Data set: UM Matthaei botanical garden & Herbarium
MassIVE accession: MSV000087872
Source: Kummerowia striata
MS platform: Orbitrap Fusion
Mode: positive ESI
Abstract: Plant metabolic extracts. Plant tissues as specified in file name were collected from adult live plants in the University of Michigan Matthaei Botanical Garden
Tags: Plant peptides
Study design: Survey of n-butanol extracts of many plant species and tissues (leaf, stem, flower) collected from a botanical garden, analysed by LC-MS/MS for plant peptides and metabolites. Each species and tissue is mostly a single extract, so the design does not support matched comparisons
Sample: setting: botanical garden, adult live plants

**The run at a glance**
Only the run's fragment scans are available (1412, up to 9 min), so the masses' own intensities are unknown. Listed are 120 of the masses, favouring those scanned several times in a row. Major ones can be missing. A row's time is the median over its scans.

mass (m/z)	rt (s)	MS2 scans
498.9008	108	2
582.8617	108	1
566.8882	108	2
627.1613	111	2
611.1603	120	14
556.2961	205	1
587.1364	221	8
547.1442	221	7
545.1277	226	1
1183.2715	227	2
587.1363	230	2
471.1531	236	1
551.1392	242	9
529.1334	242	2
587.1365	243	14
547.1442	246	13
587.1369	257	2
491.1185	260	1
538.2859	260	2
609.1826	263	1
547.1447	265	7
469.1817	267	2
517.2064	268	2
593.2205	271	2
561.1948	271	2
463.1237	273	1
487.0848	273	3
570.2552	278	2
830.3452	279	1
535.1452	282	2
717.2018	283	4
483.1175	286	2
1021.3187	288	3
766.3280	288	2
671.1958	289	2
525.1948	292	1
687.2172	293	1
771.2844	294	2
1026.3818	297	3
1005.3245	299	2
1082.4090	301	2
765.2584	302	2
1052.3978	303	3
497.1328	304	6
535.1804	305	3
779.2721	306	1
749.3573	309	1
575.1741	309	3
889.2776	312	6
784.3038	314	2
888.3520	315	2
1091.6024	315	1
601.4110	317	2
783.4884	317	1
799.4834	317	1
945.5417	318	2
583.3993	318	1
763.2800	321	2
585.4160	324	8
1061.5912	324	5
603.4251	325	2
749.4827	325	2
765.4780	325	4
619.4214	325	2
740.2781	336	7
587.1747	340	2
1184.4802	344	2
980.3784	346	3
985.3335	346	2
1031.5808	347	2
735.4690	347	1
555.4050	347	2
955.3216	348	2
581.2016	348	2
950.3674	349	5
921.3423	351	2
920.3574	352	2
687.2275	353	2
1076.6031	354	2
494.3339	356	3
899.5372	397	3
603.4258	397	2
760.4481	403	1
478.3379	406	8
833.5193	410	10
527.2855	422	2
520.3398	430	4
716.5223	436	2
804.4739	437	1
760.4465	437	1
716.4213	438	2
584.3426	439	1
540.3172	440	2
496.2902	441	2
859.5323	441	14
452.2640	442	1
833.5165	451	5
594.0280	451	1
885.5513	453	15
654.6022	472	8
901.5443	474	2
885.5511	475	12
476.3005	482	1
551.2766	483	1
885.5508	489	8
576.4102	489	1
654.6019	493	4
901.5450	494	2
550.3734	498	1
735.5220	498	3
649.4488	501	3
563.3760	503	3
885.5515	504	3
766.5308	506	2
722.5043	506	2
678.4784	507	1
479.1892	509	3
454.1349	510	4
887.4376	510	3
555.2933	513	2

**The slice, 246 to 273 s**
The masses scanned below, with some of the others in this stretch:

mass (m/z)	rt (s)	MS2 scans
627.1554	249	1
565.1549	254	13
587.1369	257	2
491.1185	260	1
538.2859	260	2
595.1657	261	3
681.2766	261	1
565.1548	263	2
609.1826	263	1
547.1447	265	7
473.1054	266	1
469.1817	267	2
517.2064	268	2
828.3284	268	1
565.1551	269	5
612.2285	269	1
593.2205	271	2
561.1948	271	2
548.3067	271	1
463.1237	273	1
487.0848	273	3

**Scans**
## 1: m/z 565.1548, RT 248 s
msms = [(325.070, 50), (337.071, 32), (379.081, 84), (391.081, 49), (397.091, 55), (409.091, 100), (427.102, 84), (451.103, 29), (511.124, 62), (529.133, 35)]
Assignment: [M+H]+, C26H28O14, O=c1cc(-c2ccc(O)cc2)oc2c(C3OC(CO)C(O)C(O)C3O)c(O)c(C3OCC(O)C(O)C3O)c(O)c12, Isoschaftoside [level 2] Could also be Schaftoside (O=c1cc(-c2ccc(O)cc2)oc2c(C3OCC(O)C(O)C3O)c(O)c(C3OC(CO)C(O)C(O)C3O)c(O)c12).
Peaks:
- 529.133: C26H25O12+ (loss of 2 H2O)
- 511.124: C26H23O11+ (loss of 3 H2O)
- 451.103: C24H19O9+
- 427.102: C22H19O9+ (loss of C4H10O5)
- 397.091: C21H17O8+ (loss of C5H12O6)
- 337.071: C19H13O6+
- 325.070: C18H13O6+

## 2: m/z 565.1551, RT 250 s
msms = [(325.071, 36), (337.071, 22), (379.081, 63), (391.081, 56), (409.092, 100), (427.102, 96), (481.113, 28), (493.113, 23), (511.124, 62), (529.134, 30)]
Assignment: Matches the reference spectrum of Isoschaftoside. Formula C26H28O14, ion [M+H]+, structure c12c(O)c(C3OCC(O)C(O)C3O)c(O)c(C3OC(CO)C(O)C(O)C3O)c1oc(-c1ccc(O)cc1)cc2=O. Alternative with the same formula: Schaftoside (O=c1cc(-c2ccc(O)cc2)oc2c(C3OCC(O)C(O)C3O)c(O)c(C3OC(CO)C(O)C(O)C3O)c(O)c12).
Peaks:
- 529.134: C26H25O12+ (loss of 2 H2O)
- 511.124: C26H23O11+ (loss of 3 H2O)
- 493.113: C26H21O10+
- 481.113: C25H21O10+
- 427.102: C22H19O9+ (loss of C4H10O5)
- 337.071: C19H13O6+
- 325.071: C18H13O6+

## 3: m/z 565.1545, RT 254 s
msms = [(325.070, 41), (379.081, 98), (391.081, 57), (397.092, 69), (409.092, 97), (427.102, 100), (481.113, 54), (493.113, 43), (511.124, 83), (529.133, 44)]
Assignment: Isoschaftoside, C26H28O14, [M+H]+, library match (level 2). SMILES O=c1cc(-c2ccc(O)cc2)oc2c(C3OC(CO)C(O)C(O)C3O)c(O)c(C3OCC(O)C(O)C3O)c(O)c12 The isomer Schaftoside (O=c1cc(-c2ccc(O)cc2)oc2c(C3OCC(O)C(O)C3O)c(O)c(C3OC(CO)C(O)C(O)C3O)c(O)c12) fits about as well.
Peaks:
- 529.133: C26H25O12+ (loss of 2 H2O)
- 511.124: C26H23O11+ (loss of 3 H2O)
- 493.113: C26H21O10+
- 481.113: C25H21O10+
- 427.102: C22H19O9+ (loss of C4H10O5)
- 397.092: C21H17O8+ (loss of C5H12O6)
- 325.070: C18H13O6+

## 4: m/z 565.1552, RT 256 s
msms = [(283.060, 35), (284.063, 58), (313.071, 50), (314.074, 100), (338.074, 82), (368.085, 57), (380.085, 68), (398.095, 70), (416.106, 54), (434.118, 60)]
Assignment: Ion formula C26H29O14+; adduct and structure open. This scan alone may not settle the call.

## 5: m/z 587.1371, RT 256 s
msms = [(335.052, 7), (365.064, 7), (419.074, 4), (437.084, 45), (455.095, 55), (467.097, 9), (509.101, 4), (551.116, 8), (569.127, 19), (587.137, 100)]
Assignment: [M+Na]+ of C26H28O14; probably Isovitexin 2''-O-arabinoside, O=c1cc(-c2ccc(O)cc2)oc2cc(O)c(C3OC(CO)C(O)C(O)C3OC3OCC(O)C(O)C3O)c(O)c12 or a near isomer.
Peaks:
- 587.137: precursor
- 569.127: C26H26NaO13+ (loss of H2O)
- 455.095: C21H20NaO10+ (loss of C5H8O4)
- 437.084: C21H18NaO9+ (loss of C5H10O5)
- 419.074: C21H16NaO8+ (loss of C5H12O6)
- 365.064: C18H14NaO7+
- 335.052: C17H12NaO6+
Chance of each structure for C26H28O14 [M+Na]+:
- Isovitexin 2''-O-arabinoside, O=c1cc(-c2ccc(O)cc2)oc2cc(O)c(C3OC(CO)C(O)C(O)C3OC3OCC(O)C(O)C3O)c(O)c12 (6%)
- O=c1cc(-c2ccc(O)cc2)oc2c(C3OC(CO)C(O)C(O)C3OC3OC(CO)C(O)C3O)c(O)cc(O)c12 (5%)
- other (89%)

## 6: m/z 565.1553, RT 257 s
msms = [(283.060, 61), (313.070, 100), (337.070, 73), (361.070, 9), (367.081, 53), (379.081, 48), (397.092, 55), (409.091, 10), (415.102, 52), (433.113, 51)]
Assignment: [M+H]+ of C26H28O14: Schaftoside, O=c1cc(-c2ccc(O)cc2)oc2c(C3OCC(O)C(O)C3O)c(O)c(C3OC(CO)C(O)C(O)C3O)c(O)c12, or an isomer much like it.
Peaks:
- 433.113: C21H21O10+ (loss of C5H8O4)
- 415.102: C21H19O9+ (loss of C5H10O5)
- 397.092: C21H17O8+ (loss of C5H12O6)
- 367.081: C20H15O7+ (loss of C6H14O7)
- 337.070: C19H13O6+
- 313.070: C17H13O6+
- 283.060: C16H11O5+
Chance of each structure for C26H28O14 [M+H]+:
- Schaftoside, O=c1cc(-c2ccc(O)cc2)oc2c(C3OCC(O)C(O)C3O)c(O)c(C3OC(CO)C(O)C(O)C3O)c(O)c12 (27%)
- Isoschaftoside, O=c1cc(-c2ccc(O)cc2)oc2c(C3OC(CO)C(O)C(O)C3O)c(O)c(C3OCC(O)C(O)C3O)c(O)c12 (18%)
- O=c1c(C2OCC(O)C(O)C2O)c(-c2ccc(O)cc2)oc2cc(O)c(C3OC(CO)C(O)C(O)C3O)c(O)c12 (4%)
- other (51%)

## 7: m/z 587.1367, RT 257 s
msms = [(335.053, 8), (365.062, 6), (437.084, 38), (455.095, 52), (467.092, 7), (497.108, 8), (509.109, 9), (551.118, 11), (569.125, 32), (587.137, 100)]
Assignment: [M+Na]+ of C26H28O14; probably Isovitexin 2''-O-arabinoside, O=c1cc(-c2ccc(O)cc2)oc2cc(O)c(C3OC(CO)C(O)C(O)C3OC3OCC(O)C(O)C3O)c(O)c12 or a near isomer.
Peaks:
- 587.137: precursor
- 569.125: C26H26NaO13+ (loss of H2O)
- 509.109: C26H21O11+
- 455.095: C21H20NaO10+ (loss of C5H8O4)
- 437.084: C21H18NaO9+ (loss of C5H10O5)
- 365.062: C18H14NaO7+
- 335.053: C17H12NaO6+
Chance of each structure for C26H28O14 [M+Na]+:
- Isovitexin 2''-O-arabinoside, O=c1cc(-c2ccc(O)cc2)oc2cc(O)c(C3OC(CO)C(O)C(O)C3OC3OCC(O)C(O)C3O)c(O)c12 (6%)
- O=c1cc(-c2ccc(O)cc2)oc2c(C3OC(CO)C(O)C(O)C3OC3OC(CO)C(O)C3O)c(O)cc(O)c12 (5%)
- other (89%)

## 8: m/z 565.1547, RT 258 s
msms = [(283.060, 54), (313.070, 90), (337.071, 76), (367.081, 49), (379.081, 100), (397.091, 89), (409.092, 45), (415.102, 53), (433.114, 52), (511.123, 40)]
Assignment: Tentative: Schaftoside (C26H28O14, [M+H]+), O=c1cc(-c2ccc(O)cc2)oc2c(C3OCC(O)C(O)C3O)c(O)c(C3OC(CO)C(O)C(O)C3O)c(O)c12, or a close isomer. Alternative with the same formula: Isoschaftoside (O=c1cc(-c2ccc(O)cc2)oc2c(C3OC(CO)C(O)C(O)C3O)c(O)c(C3OCC(O)C(O)C3O)c(O)c12).
Peaks:
- 511.123: C26H23O11+ (loss of 3 H2O)
- 415.102: C21H19O9+ (loss of C5H10O5)
- 397.091: C21H17O8+ (loss of C5H12O6)
- 367.081: C20H15O7+ (loss of C6H14O7)
- 337.071: C19H13O6+

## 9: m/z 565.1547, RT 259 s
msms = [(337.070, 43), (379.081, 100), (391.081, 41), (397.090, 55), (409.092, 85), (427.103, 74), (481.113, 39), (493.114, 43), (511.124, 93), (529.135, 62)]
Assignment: Putatively Isoschaftoside (C26H28O14, [M+H]+): O=c1cc(-c2ccc(O)cc2)oc2c(C3OC(CO)C(O)C(O)C3O)c(O)c(C3OCC(O)C(O)C3O)c(O)c12 Ambiguous: Schaftoside (O=c1cc(-c2ccc(O)cc2)oc2c(C3OCC(O)C(O)C3O)c(O)c(C3OC(CO)C(O)C(O)C3O)c(O)c12) fits too.
Peaks:
- 529.135: C26H25O12+ (loss of 2 H2O)
- 511.124: C26H23O11+ (loss of 3 H2O)
- 493.114: C26H21O10+
- 481.113: C25H21O10+
- 427.103: C22H19O9+ (loss of C4H10O5)
- 397.090: C21H17O8+ (loss of C5H12O6)
- 337.070: C19H13O6+

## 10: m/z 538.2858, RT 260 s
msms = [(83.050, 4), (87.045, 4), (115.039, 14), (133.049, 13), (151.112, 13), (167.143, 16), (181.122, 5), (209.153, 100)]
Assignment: C24H44NO12+; most likely C24H40O12 as [M+NH4]+. No structure assigned.
Peaks:
- 209.153: C13H21O2+
- 181.122: C11H17O2+
- 167.143: C11H19O+
- 151.112: C10H15O+
- 133.049: C5H9O4+
- 115.039: C5H7O3+
- 87.045: C4H7O2+
- 83.050: C5H7O+

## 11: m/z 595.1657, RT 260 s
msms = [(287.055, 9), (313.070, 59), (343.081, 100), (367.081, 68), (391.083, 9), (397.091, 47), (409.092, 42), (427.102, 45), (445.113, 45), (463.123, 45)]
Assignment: Ion formula C27H31O15+; adduct and structure open. Class: Flavonoids.
Peaks:
- 463.123: C22H23O11+ (loss of C5H8O4)
- 445.113: C22H21O10+ (loss of C5H10O5)
- 427.102: C22H19O9+ (loss of C5H12O6)
- 397.091: C21H17O8+ (loss of C6H14O7)
- 367.081: C20H15O7+
- 343.081: C18H15O7+
- 313.070: C17H13O6+
- 287.055: C15H11O6+

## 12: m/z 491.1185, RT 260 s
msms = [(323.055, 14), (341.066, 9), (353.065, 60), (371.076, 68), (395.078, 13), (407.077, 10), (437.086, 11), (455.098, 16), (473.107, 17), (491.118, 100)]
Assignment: C23H23O12+; most likely C23H22O12 as [M+H]+. No structure assigned.
Peaks:
- 491.118: precursor
- 473.107: C23H21O11+ (loss of H2O)
- 455.098: C23H19O10+ (loss of 2 H2O)
- 437.086: C23H17O9+ (loss of 3 H2O)
- 407.077: C22H15O8+
- 395.078: C21H15O8+
- 371.076: C19H15O8+ (loss of C4H8O4)
- 353.065: C19H13O7+ (loss of C4H10O5)
- 341.066: C18H13O7+ (loss of C5H10O5)
- 323.055: C18H11O6+ (loss of C5H12O6)

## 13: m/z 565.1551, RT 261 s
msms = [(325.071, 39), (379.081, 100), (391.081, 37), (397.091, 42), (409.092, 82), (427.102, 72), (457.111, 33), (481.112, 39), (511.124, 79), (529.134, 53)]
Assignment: Ion formula C26H29O14+; adduct and structure open.
Peaks:
- 529.134: C26H25O12+ (loss of 2 H2O)
- 511.124: C26H23O11+ (loss of 3 H2O)
- 481.112: C25H21O10+
- 457.111: C23H21O10+ (loss of C3H8O4)
- 427.102: C22H19O9+ (loss of C4H10O5)
- 397.091: C21H17O8+ (loss of C5H12O6)
- 325.071: C18H13O6+

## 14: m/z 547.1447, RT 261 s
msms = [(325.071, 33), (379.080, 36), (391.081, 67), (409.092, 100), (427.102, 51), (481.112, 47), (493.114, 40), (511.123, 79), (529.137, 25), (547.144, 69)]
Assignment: Ion formula C26H27O13+; adduct and structure open.
Peaks:
- 547.144: precursor
- 529.137: C26H25O12+ (loss of H2O)
- 511.123: C26H23O11+ (loss of 2 H2O)
- 493.114: C26H21O10+ (loss of 3 H2O)
- 481.112: C25H21O10+
- 427.102: C22H19O9+ (loss of C4H8O4)
- 409.092: C22H17O8+ (loss of C4H10O5)
- 379.080: C21H15O7+ (loss of C5H12O6)
- 325.071: C18H13O6+

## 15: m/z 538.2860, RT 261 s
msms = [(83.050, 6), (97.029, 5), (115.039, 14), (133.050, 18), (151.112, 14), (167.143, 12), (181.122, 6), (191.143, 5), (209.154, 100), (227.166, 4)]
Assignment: C24H44NO12+; most likely C24H40O12 as [M+NH4]+. No structure assigned.
Peaks:
- 227.166: C13H23O3+
- 209.154: C13H21O2+
- 191.143: C13H19O+
- 181.122: C11H17O2+
- 167.143: C11H19O+
- 151.112: C10H15O+
- 133.050: C5H9O4+
- 115.039: C5H7O3+
- 97.029: C5H5O2+
- 83.050: C5H7O+

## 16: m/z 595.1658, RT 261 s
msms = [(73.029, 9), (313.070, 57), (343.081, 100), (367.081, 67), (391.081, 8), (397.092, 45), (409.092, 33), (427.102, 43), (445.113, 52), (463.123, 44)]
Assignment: Ion formula C27H31O15+; adduct and structure open.
Peaks:
- 463.123: C22H23O11+ (loss of C5H8O4)
- 445.113: C22H21O10+ (loss of C5H10O5)
- 427.102: C22H19O9+ (loss of C5H12O6)
- 397.092: C21H17O8+ (loss of C6H14O7)
- 367.081: C20H15O7+
- 343.081: C18H15O7+
- 313.070: C17H13O6+
- 73.029: C3H5O2+

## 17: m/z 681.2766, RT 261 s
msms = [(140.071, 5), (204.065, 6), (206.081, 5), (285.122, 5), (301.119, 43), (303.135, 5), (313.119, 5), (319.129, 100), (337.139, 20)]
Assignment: Tentative composition C33H45O15+. This ion alone may not settle the call. Much of the strong signal is not assigned to this ion.

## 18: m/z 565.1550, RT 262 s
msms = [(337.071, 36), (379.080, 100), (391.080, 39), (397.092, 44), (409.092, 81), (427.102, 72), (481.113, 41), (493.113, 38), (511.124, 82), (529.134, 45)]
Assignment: Neutral formula C26H28O14 ([M+H]+); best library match Isoschaftoside, SMILES O=c1cc(-c2ccc(O)cc2)oc2c(C3OC(CO)C(O)C(O)C3O)c(O)c(C3OCC(O)C(O)C3O)c(O)c12. Could also be Schaftoside (O=c1cc(-c2ccc(O)cc2)oc2c(C3OCC(O)C(O)C3O)c(O)c(C3OC(CO)C(O)C(O)C3O)c(O)c12).
Peaks:
- 529.134: C26H25O12+ (loss of 2 H2O)
- 511.124: C26H23O11+ (loss of 3 H2O)
- 493.113: C26H21O10+
- 481.113: C25H21O10+
- 427.102: C22H19O9+ (loss of C4H10O5)
- 397.092: C21H17O8+ (loss of C5H12O6)
- 337.071: C19H13O6+

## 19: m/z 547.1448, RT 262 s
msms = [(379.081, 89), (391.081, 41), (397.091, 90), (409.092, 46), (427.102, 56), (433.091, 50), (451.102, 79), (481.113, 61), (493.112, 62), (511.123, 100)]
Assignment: Ion formula C26H27O13+; adduct and structure open. Class: Flavonoids.
Peaks:
- 511.123: C26H23O11+ (loss of 2 H2O)
- 493.112: C26H21O10+ (loss of 3 H2O)
- 481.113: C25H21O10+
- 451.102: C24H19O9+
- 433.091: C24H17O8+
- 427.102: C22H19O9+ (loss of C4H8O4)
- 409.092: C22H17O8+ (loss of C4H10O5)
- 397.091: C21H17O8+ (loss of C5H10O5)
- 379.081: C21H15O7+ (loss of C5H12O6)

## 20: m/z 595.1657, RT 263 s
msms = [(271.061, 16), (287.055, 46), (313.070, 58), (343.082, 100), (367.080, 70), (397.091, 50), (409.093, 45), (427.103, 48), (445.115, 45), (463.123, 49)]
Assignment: Ion formula C27H31O15+; adduct and structure open.
Peaks:
- 463.123: C22H23O11+ (loss of C5H8O4)
- 445.115: C22H21O10+ (loss of C5H10O5)
- 427.103: C22H19O9+ (loss of C5H12O6)
- 397.091: C21H17O8+ (loss of C6H14O7)
- 367.080: C20H15O7+
- 343.082: C18H15O7+
- 313.070: C17H13O6+
- 287.055: C15H11O6+
- 271.061: C15H11O5+

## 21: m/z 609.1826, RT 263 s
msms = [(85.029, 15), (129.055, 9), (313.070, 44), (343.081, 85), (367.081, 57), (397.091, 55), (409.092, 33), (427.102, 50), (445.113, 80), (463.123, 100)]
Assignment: [M+H]+ of C28H32O15; a weak lead is COc1cc(-c2cc(=O)c3c(O)c(C4OC(CO)C(O)C(O)C4OC4OC(C)C(O)C(O)C4O)c(O)cc3o2)ccc1O or something close to it.
Peaks:
- 463.123: C22H23O11+ (loss of C6H10O4)
- 445.113: C22H21O10+ (loss of C6H12O5)
- 427.102: C22H19O9+ (loss of C6H14O6)
- 397.091: C21H17O8+
- 367.081: C20H15O7+
- 343.081: C18H15O7+
- 313.070: C17H13O6+
- 129.055: C6H9O3+
- 85.029: C4H5O2+

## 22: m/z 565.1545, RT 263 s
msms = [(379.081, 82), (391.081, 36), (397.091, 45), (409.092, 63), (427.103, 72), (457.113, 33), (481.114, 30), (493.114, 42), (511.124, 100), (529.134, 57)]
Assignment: Neutral formula C26H28O14 ([M+H]+); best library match Isoschaftoside, SMILES O=c1cc(-c2ccc(O)cc2)oc2c(C3OC(CO)C(O)C(O)C3O)c(O)c(C3OCC(O)C(O)C3O)c(O)c12. The isomer Schaftoside (O=c1cc(-c2ccc(O)cc2)oc2c(C3OCC(O)C(O)C3O)c(O)c(C3OC(CO)C(O)C(O)C3O)c(O)c12) fits about as well.
Peaks:
- 529.134: C26H25O12+ (loss of 2 H2O)
- 511.124: C26H23O11+ (loss of 3 H2O)
- 493.114: C26H21O10+
- 481.114: C25H21O10+
- 427.103: C22H19O9+ (loss of C4H10O5)
- 397.091: C21H17O8+ (loss of C5H12O6)

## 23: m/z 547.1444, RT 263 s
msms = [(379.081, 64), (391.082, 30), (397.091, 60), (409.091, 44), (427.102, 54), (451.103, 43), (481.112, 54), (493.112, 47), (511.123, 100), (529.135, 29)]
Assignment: Ion formula C26H27O13+; adduct and structure open.
Peaks:
- 529.135: C26H25O12+ (loss of H2O)
- 511.123: C26H23O11+ (loss of 2 H2O)
- 493.112: C26H21O10+ (loss of 3 H2O)
- 481.112: C25H21O10+
- 451.103: C24H19O9+
- 427.102: C22H19O9+ (loss of C4H8O4)
- 409.091: C22H17O8+ (loss of C4H10O5)
- 397.091: C21H17O8+ (loss of C5H10O5)
- 379.081: C21H15O7+ (loss of C5H12O6)

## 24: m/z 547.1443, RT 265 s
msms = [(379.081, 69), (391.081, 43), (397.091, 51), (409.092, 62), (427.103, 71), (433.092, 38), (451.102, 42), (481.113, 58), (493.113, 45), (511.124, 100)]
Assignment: [M+H-H2O]+ of C26H28O14; probably Isoschaftoside, O=c1cc(-c2ccc(O)cc2)oc2c(C3OC(CO)C(O)C(O)C3O)c(O)c(C3OCC(O)C(O)C3O)c(O)c12 or a near isomer. Class: Flavonoids.
Peaks:
- 511.124: C26H23O11+ (loss of 2 H2O)
- 493.113: C26H21O10+ (loss of 3 H2O)
- 481.113: C25H21O10+
- 451.102: C24H19O9+
- 433.092: C24H17O8+
- 427.103: C22H19O9+ (loss of C4H8O4)
- 409.092: C22H17O8+ (loss of C4H10O5)
- 397.091: C21H17O8+ (loss of C5H10O5)
- 379.081: C21H15O7+ (loss of C5H12O6)

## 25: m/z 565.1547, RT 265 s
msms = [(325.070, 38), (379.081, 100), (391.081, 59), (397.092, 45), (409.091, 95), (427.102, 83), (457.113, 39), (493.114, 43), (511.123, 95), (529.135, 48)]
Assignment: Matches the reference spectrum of Isoschaftoside. Formula C26H28O14, ion [M+H]+, structure O=c1cc(-c2ccc(O)cc2)oc2c(C3OC(CO)C(O)C(O)C3O)c(O)c(C3OCC(O)C(O)C3O)c(O)c12. Ambiguous: Schaftoside (O=c1cc(-c2ccc(O)cc2)oc2c(C3OCC(O)C(O)C3O)c(O)c(C3OC(CO)C(O)C(O)C3O)c(O)c12) fits too.
Peaks:
- 529.135: C26H25O12+ (loss of 2 H2O)
- 511.123: C26H23O11+ (loss of 3 H2O)
- 493.114: C26H21O10+
- 427.102: C22H19O9+ (loss of C4H10O5)
- 397.092: C21H17O8+ (loss of C5H12O6)
- 325.070: C18H13O6+

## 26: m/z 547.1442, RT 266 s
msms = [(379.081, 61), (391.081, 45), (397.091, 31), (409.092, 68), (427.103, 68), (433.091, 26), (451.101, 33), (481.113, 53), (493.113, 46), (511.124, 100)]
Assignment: [M+H-H2O]+ of C26H28O14; probably Isoschaftoside, O=c1cc(-c2ccc(O)cc2)oc2c(C3OC(CO)C(O)C(O)C3O)c(O)c(C3OCC(O)C(O)C3O)c(O)c12 or a near isomer.
Peaks:
- 511.124: C26H23O11+ (loss of 2 H2O)
- 493.113: C26H21O10+ (loss of 3 H2O)
- 481.113: C25H21O10+
- 451.101: C24H19O9+
- 433.091: C24H17O8+
- 427.103: C22H19O9+ (loss of C4H8O4)
- 409.092: C22H17O8+ (loss of C4H10O5)
- 397.091: C21H17O8+ (loss of C5H10O5)
- 379.081: C21H15O7+ (loss of C5H12O6)

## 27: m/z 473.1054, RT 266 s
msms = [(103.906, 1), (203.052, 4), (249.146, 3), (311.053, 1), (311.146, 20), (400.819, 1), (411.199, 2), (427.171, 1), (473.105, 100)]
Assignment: Tentative composition C21H22NaO11+. This scan alone may not settle the call.

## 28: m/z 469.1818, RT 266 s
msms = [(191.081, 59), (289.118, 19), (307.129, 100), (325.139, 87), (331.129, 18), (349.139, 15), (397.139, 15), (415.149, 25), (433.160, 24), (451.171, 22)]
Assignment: Tentative composition C21H29N2O10+.
Peaks:
- 451.171: C21H27N2O9+ (loss of H2O)
- 433.160: C21H25N2O8+ (loss of 2 H2O)
- 415.149: C21H23N2O7+ (loss of 3 H2O)
- 397.139: C21H21N2O6+
- 349.139: C17H21N2O6+ (loss of C4H8O4)
- 331.129: C17H19N2O5+ (loss of C4H10O5)
- 325.139: C15H21N2O6+ (loss of C6H8O4)
- 307.129: C15H19N2O5+ (loss of C6H10O5)
- 289.118: C15H17N2O4+ (loss of C6H12O6)
- 191.081: C10H11N2O2+

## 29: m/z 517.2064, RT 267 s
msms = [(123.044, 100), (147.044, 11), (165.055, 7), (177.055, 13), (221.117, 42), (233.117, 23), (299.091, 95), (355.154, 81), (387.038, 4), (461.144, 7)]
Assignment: Ion formula C27H33O10+; adduct and structure open.
Peaks:
- 461.144: C23H25O10+ (loss of C4H8)
- 355.154: C21H23O5+ (loss of C6H10O5)
- 299.091: C17H15O5+
- 233.117: C14H17O3+
- 221.117: C13H17O3+
- 177.055: C10H9O3+
- 165.055: C9H9O3+
- 147.044: C9H7O2+
- 123.044: C7H7O2+

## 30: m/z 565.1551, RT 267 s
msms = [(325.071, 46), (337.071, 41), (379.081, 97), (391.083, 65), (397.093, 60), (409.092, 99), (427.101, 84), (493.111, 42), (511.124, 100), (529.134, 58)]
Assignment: Isoschaftoside, C26H28O14, [M+H]+, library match (level 2). SMILES C1OC(c2c(O)c(C3OC(CO)C(O)C(O)C3O)c3oc(-c4ccc(O)cc4)cc(=O)c3c2O)C(O)C(O)C1O The spectrum does not separate it from Schaftoside (O=c1cc(-c2ccc(O)cc2)oc2c(C3OCC(O)C(O)C3O)c(O)c(C3OC(CO)C(O)C(O)C3O)c(O)c12).
Peaks:
- 529.134: C26H25O12+ (loss of 2 H2O)
- 511.124: C26H23O11+ (loss of 3 H2O)
- 493.111: C26H21O10+
- 427.101: C22H19O9+ (loss of C4H10O5)
- 397.093: C21H17O8+ (loss of C5H12O6)
- 337.071: C19H13O6+
- 325.071: C18H13O6+

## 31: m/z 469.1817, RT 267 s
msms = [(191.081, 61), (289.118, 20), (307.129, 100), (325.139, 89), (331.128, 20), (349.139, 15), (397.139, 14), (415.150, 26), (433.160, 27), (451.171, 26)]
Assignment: Tentative composition C21H29N2O10+.
Peaks:
- 451.171: C21H27N2O9+ (loss of H2O)
- 433.160: C21H25N2O8+ (loss of 2 H2O)
- 415.150: C21H23N2O7+ (loss of 3 H2O)
- 397.139: C21H21N2O6+
- 349.139: C17H21N2O6+ (loss of C4H8O4)
- 331.128: C17H19N2O5+ (loss of C4H10O5)
- 325.139: C15H21N2O6+ (loss of C6H8O4)
- 307.129: C15H19N2O5+ (loss of C6H10O5)
- 289.118: C15H17N2O4+ (loss of C6H12O6)
- 191.081: C10H11N2O2+

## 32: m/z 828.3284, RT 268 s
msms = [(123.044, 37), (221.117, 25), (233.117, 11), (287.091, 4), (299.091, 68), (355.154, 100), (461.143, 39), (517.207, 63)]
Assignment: Tentative composition C38H54NO19+. This ion alone may not settle the call.
Peaks:
- 517.207: C27H33O10+
- 461.143: C23H25O10+
- 355.154: C21H23O5+
- 299.091: C17H15O5+
- 287.091: C16H15O5+
- 233.117: C14H17O3+
- 221.117: C13H17O3+
- 123.044: C7H7O2+

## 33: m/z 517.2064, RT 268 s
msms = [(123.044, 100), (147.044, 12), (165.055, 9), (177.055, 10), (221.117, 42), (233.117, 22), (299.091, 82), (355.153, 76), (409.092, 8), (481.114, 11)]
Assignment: Ion formula C27H33O10+; adduct and structure open. Class: Isoflavonoids.
Peaks:
- 355.153: C21H23O5+ (loss of C6H10O5)
- 299.091: C17H15O5+
- 233.117: C14H17O3+
- 221.117: C13H17O3+
- 177.055: C10H9O3+
- 165.055: C9H9O3+
- 147.044: C9H7O2+
- 123.044: C7H7O2+

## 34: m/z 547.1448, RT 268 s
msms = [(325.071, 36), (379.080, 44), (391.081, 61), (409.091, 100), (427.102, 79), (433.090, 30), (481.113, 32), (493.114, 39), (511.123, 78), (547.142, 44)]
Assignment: [M+H-H2O]+ of C26H28O14; probably Isoschaftoside, O=c1cc(-c2ccc(O)cc2)oc2c(C3OC(CO)C(O)C(O)C3O)c(O)c(C3OCC(O)C(O)C3O)c(O)c12 or a near isomer.
Peaks:
- 547.142: precursor
- 511.123: C26H23O11+ (loss of 2 H2O)
- 493.114: C26H21O10+ (loss of 3 H2O)
- 481.113: C25H21O10+
- 433.090: C24H17O8+
- 427.102: C22H19O9+ (loss of C4H8O4)
- 409.091: C22H17O8+ (loss of C4H10O5)
- 379.080: C21H15O7+ (loss of C5H12O6)
- 325.071: C18H13O6+

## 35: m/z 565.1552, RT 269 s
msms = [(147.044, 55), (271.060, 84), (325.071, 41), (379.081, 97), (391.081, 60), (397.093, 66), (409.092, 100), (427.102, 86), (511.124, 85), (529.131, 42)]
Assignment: Ion formula C26H29O14+; adduct and structure open. Class: Flavonoids.
Peaks:
- 511.124: C26H23O11+ (loss of 3 H2O)
- 427.102: C22H19O9+ (loss of C4H10O5)
- 397.093: C21H17O8+ (loss of C5H12O6)
- 325.071: C18H13O6+
- 271.060: C15H11O5+
- 147.044: C9H7O2+

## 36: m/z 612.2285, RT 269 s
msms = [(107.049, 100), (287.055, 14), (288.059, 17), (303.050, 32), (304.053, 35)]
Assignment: [M+NH4]+ of C28H34O14; a weak lead is Shancigusin I, O=C(C=Cc1ccc(OC2OC(CO)C(O)C(O)C2O)cc1)OCc1ccc(OC2OC(CO)C(O)C(O)C2O)cc1 or something close to it.
Peaks:
- 303.050: C15H11O7+
- 287.055: C15H11O6+
- 107.049: C7H7O+

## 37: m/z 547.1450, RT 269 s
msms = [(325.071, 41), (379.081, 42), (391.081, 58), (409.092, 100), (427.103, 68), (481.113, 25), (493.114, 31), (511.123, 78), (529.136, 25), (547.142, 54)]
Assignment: [M+H-H2O]+ of C26H28O14; probably Isoschaftoside, O=c1cc(-c2ccc(O)cc2)oc2c(C3OC(CO)C(O)C(O)C3O)c(O)c(C3OCC(O)C(O)C3O)c(O)c12 or a near isomer.
Peaks:
- 547.142: precursor
- 529.136: C26H25O12+ (loss of H2O)
- 511.123: C26H23O11+ (loss of 2 H2O)
- 493.114: C26H21O10+ (loss of 3 H2O)
- 481.113: C25H21O10+
- 427.103: C22H19O9+ (loss of C4H8O4)
- 409.092: C22H17O8+ (loss of C4H10O5)
- 379.081: C21H15O7+ (loss of C5H12O6)
- 325.071: C18H13O6+

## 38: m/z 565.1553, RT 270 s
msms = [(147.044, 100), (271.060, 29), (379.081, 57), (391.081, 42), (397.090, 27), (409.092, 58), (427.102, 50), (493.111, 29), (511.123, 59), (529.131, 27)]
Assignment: [M+H]+ of C26H28O14: Isoschaftoside, O=c1cc(-c2ccc(O)cc2)oc2c(C3OC(CO)C(O)C(O)C3O)c(O)c(C3OCC(O)C(O)C3O)c(O)c12, or an isomer much like it.
Peaks:
- 511.123: C26H23O11+ (loss of 3 H2O)
- 493.111: C26H21O10+
- 427.102: C22H19O9+ (loss of C4H10O5)
- 271.060: C15H11O5+
- 147.044: C9H7O2+
Chance of each structure for C26H28O14 [M+H]+:
- Isoschaftoside, O=c1cc(-c2ccc(O)cc2)oc2c(C3OC(CO)C(O)C(O)C3O)c(O)c(C3OCC(O)C(O)C3O)c(O)c12 (31%)
- Schaftoside, O=c1cc(-c2ccc(O)cc2)oc2c(C3OCC(O)C(O)C3O)c(O)c(C3OC(CO)C(O)C(O)C3O)c(O)c12 (27%)
- Apigenin 6-C-glucoside 8-C-arabinoside, O=c1cc(-c2ccc(O)cc2)oc2c(C3OC(CO)C(O)C3O)c(O)c(C3OC(CO)C(O)C(O)C3O)c(O)c12 (4%)
- O=c1c(C2OCC(O)C(O)C2O)c(-c2ccc(O)cc2)oc2cc(O)c(C3OC(CO)C(O)C(O)C3O)c(O)c12 (3%)
- other (35%)

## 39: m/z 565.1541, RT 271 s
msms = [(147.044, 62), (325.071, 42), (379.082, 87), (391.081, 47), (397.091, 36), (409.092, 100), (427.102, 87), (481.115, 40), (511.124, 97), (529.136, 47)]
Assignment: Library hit: Isoschaftoside; C26H28O14; [M+H]+; O=c1cc(-c2ccc(O)cc2)oc2c(C3OC(CO)C(O)C(O)C3O)c(O)c(C3OCC(O)C(O)C3O)c(O)c12. Could also be Schaftoside (O=c1cc(-c2ccc(O)cc2)oc2c(C3OCC(O)C(O)C3O)c(O)c(C3OC(CO)C(O)C(O)C3O)c(O)c12).
Peaks:
- 529.136: C26H25O12+ (loss of 2 H2O)
- 511.124: C26H23O11+ (loss of 3 H2O)
- 481.115: C25H21O10+
- 427.102: C22H19O9+ (loss of C4H10O5)
- 397.091: C21H17O8+ (loss of C5H12O6)
- 325.071: C18H13O6+

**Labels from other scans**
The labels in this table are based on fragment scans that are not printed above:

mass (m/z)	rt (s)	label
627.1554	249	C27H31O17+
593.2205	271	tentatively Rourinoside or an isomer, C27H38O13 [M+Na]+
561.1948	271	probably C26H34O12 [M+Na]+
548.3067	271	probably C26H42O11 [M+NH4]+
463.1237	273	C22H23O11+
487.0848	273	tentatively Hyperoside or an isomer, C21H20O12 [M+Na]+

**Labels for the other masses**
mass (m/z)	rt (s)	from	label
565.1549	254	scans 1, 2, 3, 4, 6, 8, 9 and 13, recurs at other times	putatively Isoschaftoside or an isomer, C26H28O14 [M+H]+ (perhaps background, or a peak's tail)
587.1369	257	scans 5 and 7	likely Isovitexin 2''-O-arabinoside or an isomer, C26H28O14 [M+Na]+
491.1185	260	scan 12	probably C23H22O12 [M+H]+
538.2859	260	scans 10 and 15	probably C24H40O12 [M+NH4]+
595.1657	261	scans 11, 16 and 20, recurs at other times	C27H31O15+ (perhaps background, or a peak's tail)
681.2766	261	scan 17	tentatively C33H45O15+ (the spectrum may be mixed)
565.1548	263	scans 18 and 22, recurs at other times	putatively Isoschaftoside or an isomer, C26H28O14 [M+H]+ (perhaps background, or a peak's tail)
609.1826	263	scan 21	tentatively COc1cc(-c2cc(=O)c3c(O)c(C4OC(CO)C(O)C(O)C4OC4OC(C)C(O)C(O)C4O)c(O)cc3o2)ccc1O or an isomer, C28H32O15 [M+H]+
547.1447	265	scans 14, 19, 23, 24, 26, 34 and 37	likely Isoschaftoside or an isomer, C26H28O14 [M+H-H2O]+
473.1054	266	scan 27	tentatively C21H22NaO11+
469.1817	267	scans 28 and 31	tentatively C21H29N2O10+
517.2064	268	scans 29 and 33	C27H33O10+
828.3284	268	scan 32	tentatively C38H54NO19+
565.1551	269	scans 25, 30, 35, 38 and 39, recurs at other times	putatively Isoschaftoside or an isomer, C26H28O14 [M+H]+ (perhaps background, or a peak's tail)
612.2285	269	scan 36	tentatively Shancigusin I or an isomer, C28H34O14 [M+NH4]+